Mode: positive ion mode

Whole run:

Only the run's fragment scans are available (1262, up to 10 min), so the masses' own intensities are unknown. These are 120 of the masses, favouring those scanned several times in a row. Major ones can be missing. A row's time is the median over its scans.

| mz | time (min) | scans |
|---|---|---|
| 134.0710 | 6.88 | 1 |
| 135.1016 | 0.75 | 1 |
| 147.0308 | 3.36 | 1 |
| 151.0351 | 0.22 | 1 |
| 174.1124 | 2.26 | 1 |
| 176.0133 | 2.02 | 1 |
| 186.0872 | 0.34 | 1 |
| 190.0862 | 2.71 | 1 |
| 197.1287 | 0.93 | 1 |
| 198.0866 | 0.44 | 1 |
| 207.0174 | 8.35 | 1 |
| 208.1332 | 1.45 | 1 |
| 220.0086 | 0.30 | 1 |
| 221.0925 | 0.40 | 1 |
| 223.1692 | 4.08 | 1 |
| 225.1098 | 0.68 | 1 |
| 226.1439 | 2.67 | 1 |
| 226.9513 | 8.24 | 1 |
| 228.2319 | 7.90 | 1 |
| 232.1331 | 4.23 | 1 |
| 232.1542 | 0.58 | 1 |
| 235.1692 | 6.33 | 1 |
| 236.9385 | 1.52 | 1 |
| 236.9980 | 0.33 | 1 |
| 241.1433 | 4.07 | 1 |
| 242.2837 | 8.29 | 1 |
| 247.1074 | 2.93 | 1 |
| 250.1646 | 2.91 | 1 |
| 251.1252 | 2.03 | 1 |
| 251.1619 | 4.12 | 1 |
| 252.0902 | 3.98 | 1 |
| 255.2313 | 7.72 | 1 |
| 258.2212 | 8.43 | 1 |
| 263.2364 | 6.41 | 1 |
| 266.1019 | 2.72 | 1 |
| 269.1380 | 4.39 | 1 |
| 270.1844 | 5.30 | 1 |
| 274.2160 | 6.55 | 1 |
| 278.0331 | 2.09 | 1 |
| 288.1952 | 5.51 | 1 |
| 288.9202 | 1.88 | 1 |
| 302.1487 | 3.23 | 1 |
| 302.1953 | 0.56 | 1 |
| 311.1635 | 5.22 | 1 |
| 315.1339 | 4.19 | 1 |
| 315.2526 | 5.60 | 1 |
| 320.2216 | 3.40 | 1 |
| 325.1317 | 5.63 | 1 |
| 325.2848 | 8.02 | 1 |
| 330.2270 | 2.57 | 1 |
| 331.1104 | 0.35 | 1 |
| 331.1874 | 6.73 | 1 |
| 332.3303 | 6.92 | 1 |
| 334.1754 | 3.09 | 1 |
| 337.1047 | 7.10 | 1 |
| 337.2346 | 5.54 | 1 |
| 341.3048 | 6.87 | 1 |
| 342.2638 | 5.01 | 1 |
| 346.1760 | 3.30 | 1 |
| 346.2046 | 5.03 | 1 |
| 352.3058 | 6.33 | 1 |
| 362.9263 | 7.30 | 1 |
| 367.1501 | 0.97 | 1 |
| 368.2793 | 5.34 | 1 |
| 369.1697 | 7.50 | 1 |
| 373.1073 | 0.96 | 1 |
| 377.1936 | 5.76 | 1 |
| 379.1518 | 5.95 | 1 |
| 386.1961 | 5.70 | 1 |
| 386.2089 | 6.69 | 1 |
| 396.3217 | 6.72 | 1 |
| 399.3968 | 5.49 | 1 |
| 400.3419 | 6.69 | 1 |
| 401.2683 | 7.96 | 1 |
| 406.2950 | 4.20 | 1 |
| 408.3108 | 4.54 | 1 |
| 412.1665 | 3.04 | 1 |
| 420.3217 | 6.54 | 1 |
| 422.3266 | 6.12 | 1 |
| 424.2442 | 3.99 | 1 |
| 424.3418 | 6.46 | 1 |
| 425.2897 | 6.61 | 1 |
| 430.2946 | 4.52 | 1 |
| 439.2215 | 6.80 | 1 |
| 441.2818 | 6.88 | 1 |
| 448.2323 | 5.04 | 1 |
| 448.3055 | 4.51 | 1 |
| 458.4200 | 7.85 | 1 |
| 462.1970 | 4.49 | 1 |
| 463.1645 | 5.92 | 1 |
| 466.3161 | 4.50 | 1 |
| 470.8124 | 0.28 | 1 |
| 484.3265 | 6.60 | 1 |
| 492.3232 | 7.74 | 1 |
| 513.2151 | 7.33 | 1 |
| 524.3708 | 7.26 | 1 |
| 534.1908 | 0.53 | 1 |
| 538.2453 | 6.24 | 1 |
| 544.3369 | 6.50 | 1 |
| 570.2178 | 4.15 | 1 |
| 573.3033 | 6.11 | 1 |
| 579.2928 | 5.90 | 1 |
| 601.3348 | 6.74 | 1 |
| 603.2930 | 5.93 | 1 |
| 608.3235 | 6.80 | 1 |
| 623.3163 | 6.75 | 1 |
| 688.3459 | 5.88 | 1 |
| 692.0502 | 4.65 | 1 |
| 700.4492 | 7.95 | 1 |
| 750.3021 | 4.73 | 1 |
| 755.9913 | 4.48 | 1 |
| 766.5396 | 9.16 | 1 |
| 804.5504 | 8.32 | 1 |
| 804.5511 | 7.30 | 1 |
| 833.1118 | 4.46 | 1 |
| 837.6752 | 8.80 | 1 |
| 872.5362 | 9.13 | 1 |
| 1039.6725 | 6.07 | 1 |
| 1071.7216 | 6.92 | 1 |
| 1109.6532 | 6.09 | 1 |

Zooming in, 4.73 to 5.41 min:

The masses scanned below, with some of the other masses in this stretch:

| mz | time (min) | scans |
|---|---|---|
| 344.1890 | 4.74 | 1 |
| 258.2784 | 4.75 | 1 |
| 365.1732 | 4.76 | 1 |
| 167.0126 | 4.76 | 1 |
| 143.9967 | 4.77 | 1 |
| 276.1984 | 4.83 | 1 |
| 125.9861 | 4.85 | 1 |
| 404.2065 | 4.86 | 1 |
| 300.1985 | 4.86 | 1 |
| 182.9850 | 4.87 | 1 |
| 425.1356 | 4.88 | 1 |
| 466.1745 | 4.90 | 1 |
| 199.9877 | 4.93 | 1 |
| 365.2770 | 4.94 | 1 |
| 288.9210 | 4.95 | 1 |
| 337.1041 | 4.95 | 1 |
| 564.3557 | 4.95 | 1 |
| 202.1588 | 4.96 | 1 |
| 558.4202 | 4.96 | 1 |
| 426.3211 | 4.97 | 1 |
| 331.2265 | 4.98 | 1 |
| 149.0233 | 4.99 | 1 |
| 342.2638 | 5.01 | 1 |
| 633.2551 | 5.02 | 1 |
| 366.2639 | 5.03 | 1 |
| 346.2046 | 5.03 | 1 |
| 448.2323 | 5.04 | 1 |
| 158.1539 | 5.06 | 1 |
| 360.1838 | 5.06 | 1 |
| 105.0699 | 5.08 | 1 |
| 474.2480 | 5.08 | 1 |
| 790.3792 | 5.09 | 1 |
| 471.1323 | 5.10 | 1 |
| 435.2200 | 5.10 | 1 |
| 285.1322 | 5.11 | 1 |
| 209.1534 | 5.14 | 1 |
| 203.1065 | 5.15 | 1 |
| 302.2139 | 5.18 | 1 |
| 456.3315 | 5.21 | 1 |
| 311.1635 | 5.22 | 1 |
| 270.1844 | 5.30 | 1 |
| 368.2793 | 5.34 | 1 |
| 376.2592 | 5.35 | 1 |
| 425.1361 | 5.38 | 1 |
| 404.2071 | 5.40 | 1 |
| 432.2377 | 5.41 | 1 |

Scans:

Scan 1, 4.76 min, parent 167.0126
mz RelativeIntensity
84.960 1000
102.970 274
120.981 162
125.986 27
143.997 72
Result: Likely inorganic or metal-containing ion.

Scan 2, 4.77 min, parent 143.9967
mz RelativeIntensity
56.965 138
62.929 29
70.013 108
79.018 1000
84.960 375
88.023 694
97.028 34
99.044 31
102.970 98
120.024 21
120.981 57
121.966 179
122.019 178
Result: Likely inorganic or metal-containing ion. This scan alone may not settle the call.

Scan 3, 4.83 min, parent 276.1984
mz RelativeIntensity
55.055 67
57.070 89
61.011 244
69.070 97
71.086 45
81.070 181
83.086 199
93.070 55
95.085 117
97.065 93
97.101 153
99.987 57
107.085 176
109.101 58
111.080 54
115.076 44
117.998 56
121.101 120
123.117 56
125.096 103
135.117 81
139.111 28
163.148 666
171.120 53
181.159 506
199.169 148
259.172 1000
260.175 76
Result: Losses from the precursor: NH3 to 259.172. Candidate ion formulas, none certain: C14H30NO2S+ 0.68. If right, neutral C14H29NO2S, [M+H]+. Under C14H30NO2S+: assigned product ions: 259.172 C14H27O2S+, 199.169 C12H23O2+, 181.159 C12H21O+, 171.120 C10H19S+, 163.148 C12H19+, 135.117 C10H15+, 125.096 C8H13O+, 123.117 C9H15+, 121.101 C9H13+, 115.076 C6H11O2+, 111.080 C7H11O+, 109.101 C8H13+, 107.085 C8H11+, 97.101 C7H13+, 97.065 C6H9O+, 95.085 C7H11+, 93.070 C7H9+, 83.086 C6H11+, 81.070 C6H9+, 71.086 C5H11+, 69.070 C5H9+, 61.011 C2H5S+, 57.070 C4H9+, 55.055 C4H7+. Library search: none.

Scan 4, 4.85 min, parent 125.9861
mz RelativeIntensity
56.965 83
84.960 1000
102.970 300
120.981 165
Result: Probably not a sample metabolite as such: calcium adduct ion, CaC3H4NO2+.

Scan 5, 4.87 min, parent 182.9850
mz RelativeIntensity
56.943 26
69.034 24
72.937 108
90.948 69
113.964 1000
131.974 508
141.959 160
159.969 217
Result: Likely inorganic or metal-containing ion.

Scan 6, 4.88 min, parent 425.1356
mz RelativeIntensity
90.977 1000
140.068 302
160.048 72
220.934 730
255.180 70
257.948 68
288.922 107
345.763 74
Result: Ion formula C22H26KO6+; adduct and structure open. Another ion of the same compound would help confirm this. Much of the strong signal is not assigned to this ion.

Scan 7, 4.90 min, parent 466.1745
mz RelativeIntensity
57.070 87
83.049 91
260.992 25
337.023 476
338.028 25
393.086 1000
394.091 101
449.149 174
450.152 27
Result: Losses from the precursor: NH3 to 449.149. Low-mass fragments fit 83.049 C5H7O+, 57.070 C4H9+. Candidate ion formulas, none certain: C19H32NO10S+ 0.21. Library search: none.

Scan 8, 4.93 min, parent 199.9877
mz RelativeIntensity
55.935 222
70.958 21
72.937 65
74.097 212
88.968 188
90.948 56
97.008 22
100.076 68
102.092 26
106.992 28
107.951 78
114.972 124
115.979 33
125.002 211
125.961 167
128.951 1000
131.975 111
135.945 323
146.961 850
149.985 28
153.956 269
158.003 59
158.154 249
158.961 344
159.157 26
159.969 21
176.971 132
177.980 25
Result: Likely inorganic or metal-containing ion.

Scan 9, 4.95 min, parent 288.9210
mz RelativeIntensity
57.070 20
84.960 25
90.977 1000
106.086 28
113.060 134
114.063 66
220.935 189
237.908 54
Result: Likely inorganic or metal-containing ion.

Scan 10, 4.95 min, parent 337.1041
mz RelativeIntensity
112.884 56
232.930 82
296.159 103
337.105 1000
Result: Ion formula C18H18NaO5+; adduct and structure open. Another ion of the same compound would help confirm this.

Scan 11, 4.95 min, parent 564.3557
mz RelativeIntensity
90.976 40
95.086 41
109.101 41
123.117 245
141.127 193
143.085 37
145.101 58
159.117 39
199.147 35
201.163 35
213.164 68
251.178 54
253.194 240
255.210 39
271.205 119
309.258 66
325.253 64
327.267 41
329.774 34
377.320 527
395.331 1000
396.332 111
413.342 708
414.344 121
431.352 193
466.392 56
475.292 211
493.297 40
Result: Likely formula C28H50O8S ([M+NH4]+, ion C28H54NO8S+).

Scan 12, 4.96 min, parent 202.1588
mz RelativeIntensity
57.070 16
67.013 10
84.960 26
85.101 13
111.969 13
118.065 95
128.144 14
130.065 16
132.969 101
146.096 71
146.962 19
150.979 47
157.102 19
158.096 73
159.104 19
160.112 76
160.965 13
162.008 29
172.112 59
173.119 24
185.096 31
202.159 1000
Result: Likely formula C14H19N ([M+H]+, ion C14H20N+).
Chance of each structure for C14H19N [M+H]+:
- 0.10 2,3-dipropyl-1H-indole, CCCc1[nH]c2ccccc2c1CCC
- 0.90 other
Peaks:
- 202.159 = C14H20N+ (precursor)
- 172.112 = C12H14N+ (loss of C2H6)
- 160.112 = C11H14N+ (loss of C3H6)
- 159.104 = C11H13N+•
- 158.096 = C11H12N+ (loss of C3H8)
- 157.102 = C12H13+ (loss of C2H7N)
- 146.096 = C10H12N+ (loss of C4H8)
- 130.065 = C9H8N+ (loss of C5H12)
- 118.065 = C8H8N+ (loss of C6H12)
- 85.101 = C6H13+ (loss of C8H7N)
- 57.070 = C4H9+ (loss of C10H11N)

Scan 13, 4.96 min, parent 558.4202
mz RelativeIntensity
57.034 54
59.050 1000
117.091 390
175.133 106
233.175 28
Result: Likely PPG (9), CC(O)COC(C)COC(C)COC(C)COC(C)COC(C)COC(C)COC(C)COC(C)CO (C27H56O10, [M+NH4]+).
Chance of each structure for C27H56O10 [M+NH4]+:
- 0.78 PPG (9), CC(O)COC(C)COC(C)COC(C)COC(C)COC(C)COC(C)COC(C)COC(C)CO
- 0.22 other
Peaks:
- 175.133 = C9H19O3+
- 117.091 = C6H13O2+
- 59.050 = C3H7O+
- 57.034 = C3H5O+

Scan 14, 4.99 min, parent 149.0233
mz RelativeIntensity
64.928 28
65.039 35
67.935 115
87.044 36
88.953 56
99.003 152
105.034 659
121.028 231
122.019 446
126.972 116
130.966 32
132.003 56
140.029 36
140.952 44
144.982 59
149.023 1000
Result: Ion formula C8H5O3+; adduct and structure open. This scan alone may not settle the call.
Peaks:
- 149.023 = C8H5O3+ (precursor)
- 121.028 = C7H5O2+ (loss of CO)
- 105.034 = C7H5O+ (loss of CO2)
- 65.039 = C5H5+ (loss of C3O3)

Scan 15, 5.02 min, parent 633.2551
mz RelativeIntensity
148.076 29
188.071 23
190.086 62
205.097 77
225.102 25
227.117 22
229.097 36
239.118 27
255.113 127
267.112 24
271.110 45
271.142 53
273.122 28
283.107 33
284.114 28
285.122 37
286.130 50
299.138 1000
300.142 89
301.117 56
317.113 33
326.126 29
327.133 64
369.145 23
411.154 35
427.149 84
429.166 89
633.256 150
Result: Tentative composition C33H37N4O9+.
Peaks:
- 633.256 = C33H37N4O9+ (precursor)
- 429.166 = C22H25N2O7+
- 427.149 = C22H23N2O7+
- 327.133 = C18H19N2O4+
- 301.117 = C16H17N2O4+
- 299.138 = C17H19N2O3+
- 255.113 = C15H15N2O2+
- 205.097 = C11H13N2O2+
- 190.086 = C11H12NO2+

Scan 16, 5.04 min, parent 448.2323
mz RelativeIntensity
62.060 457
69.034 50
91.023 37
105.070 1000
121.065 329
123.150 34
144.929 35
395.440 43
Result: Candidate ion formulas, none certain: C24H34NO7+ 0.76. Under C24H34NO7+: fragment formulas: 121.065 C8H9O+, 105.070 C8H9+, 69.034 C4H5O+. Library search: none.

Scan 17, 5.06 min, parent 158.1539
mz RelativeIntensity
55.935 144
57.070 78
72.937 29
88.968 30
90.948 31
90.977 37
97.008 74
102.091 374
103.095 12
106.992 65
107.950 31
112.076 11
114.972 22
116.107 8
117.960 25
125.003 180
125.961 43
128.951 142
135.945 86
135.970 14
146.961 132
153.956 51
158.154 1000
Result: Likely formula C9H19NO ([M+H]+, ion C9H20NO+).

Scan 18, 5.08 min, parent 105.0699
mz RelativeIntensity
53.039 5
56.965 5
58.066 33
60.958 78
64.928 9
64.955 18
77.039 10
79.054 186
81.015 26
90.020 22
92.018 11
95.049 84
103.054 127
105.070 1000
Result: Ion formula C8H9+; adduct and structure open. This scan alone may not settle the call.

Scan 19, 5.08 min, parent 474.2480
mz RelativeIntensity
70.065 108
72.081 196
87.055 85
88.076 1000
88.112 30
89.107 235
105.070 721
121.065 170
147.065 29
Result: Low-mass fragments fit 121.065 C8H9O+, 105.070 C8H9+, 89.107 C4H13N2+, 88.076 C4H10NO+, 87.055 C3H7N2O+, 72.081 C4H10N+, 70.065 C4H8N+. No confident formula. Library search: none.

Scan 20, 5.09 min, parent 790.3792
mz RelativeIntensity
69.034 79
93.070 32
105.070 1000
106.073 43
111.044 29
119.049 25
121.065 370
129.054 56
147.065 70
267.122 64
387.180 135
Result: Likely formula C22H26O6 ([2M+NH4]+, ion C44H56NO12+). Another ion of the same compound would help confirm this.
Peaks:
- 387.180 = C22H27O6+
- 267.122 = C14H19O5+
- 147.065 = C6H11O4+
- 129.054 = C6H9O3+
- 121.065 = C8H9O+
- 105.070 = C8H9+
- 69.034 = C4H5O+

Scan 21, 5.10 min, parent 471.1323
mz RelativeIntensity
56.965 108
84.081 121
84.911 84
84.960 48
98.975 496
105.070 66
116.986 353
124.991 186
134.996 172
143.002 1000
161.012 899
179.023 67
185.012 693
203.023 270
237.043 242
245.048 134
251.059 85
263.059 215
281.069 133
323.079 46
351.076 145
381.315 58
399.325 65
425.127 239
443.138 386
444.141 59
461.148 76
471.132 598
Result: Losses from the precursor: CO to 443.138, CH2O2 to 425.127. Low-mass fragments fit 105.070 C8H9+, 84.081 C5H10N+. No confident formula. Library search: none.

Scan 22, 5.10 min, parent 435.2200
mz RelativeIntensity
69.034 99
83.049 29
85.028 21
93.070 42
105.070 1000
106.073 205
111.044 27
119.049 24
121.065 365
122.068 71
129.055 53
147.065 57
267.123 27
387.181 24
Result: Low-mass fragments fit 129.055 C6H9O3+, 121.065 C8H9O+, 105.070 C8H9+, 69.034 C4H5O+. No confident formula. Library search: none.

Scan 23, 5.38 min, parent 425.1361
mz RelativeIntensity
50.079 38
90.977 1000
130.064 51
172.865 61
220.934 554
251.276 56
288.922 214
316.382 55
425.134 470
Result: Ion formula C22H26KO6+; adduct and structure open. Another ion of the same compound would help confirm this. Much of the strong signal is not assigned to this ion.

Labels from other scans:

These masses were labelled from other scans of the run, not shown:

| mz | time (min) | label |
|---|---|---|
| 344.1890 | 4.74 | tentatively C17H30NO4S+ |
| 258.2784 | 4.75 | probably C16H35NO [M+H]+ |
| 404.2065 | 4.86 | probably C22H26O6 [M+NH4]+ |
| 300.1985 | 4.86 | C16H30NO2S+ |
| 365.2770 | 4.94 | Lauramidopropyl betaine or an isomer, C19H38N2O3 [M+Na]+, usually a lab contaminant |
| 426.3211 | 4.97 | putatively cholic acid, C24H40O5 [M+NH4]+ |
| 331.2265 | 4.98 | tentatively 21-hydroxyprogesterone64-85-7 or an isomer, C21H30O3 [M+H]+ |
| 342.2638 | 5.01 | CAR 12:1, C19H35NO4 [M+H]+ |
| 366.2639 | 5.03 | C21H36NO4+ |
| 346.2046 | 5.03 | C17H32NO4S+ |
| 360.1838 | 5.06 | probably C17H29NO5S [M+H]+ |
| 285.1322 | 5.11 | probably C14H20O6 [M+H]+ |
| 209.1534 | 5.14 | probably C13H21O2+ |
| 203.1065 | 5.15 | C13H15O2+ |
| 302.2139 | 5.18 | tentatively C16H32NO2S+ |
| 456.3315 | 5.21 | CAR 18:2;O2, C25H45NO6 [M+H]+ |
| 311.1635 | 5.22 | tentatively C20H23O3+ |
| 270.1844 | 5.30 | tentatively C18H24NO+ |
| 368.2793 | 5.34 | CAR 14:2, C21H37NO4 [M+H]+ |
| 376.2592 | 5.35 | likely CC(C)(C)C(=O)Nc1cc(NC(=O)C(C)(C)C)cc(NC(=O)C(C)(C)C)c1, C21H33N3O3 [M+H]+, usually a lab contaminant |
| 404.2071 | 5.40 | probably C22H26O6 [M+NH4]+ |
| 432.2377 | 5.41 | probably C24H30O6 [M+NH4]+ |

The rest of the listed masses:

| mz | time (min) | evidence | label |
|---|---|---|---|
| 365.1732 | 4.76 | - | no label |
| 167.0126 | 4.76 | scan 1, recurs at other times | probably an inorganic or metal-containing ion (perhaps background, or a peak's tail) |
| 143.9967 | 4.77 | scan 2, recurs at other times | probably an inorganic or metal-containing ion (perhaps background, or a peak's tail) |
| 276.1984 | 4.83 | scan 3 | no label |
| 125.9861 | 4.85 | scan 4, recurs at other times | probably a calcium adduct ion (perhaps background, or a peak's tail) |
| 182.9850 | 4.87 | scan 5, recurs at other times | probably an inorganic or metal-containing ion (perhaps background, or a peak's tail) |
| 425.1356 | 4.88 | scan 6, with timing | probably [M+K]+ of the molecule that gives 404.2065 (C22H26O6) |
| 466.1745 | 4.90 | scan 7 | no label |
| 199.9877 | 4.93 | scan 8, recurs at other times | probably an inorganic or metal-containing ion (perhaps background, or a peak's tail) |
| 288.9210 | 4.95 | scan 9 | probably an inorganic or metal-containing ion |
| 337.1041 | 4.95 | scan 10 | probably C18H18NaO5+ |
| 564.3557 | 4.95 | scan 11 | probably C28H50O8S [M+NH4]+ |
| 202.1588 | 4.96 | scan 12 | probably C14H19N [M+H]+ |
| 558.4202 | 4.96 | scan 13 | likely PPG (9), C27H56O10 [M+NH4]+, usually a lab contaminant |
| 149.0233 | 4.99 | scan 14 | probably C8H5O3+ |
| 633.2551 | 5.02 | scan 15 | tentatively C33H37N4O9+ |
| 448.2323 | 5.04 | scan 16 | no label |
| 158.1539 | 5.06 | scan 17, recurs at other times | probably C9H19NO [M+H]+ (perhaps background, or a peak's tail) |
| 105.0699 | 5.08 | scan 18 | probably C8H9+ |
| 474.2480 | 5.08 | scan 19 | no label |
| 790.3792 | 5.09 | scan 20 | probably C22H26O6 [2M+NH4]+ |
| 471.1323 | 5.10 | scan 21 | no label |
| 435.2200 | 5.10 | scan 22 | no label |
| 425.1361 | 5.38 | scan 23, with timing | probably [M+K]+ of the molecule that gives 404.2071 (C22H26O6) |

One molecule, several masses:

- At 4.86 min, 2 masses probably come from one molecule, C22H26O6: 404.2065 [M+NH4]+ and 425.1356 [M+K]+.
- At 5.40 min, 2 masses probably come from one molecule, C22H26O6: 404.2071 [M+NH4]+ and 425.1361 [M+K]+.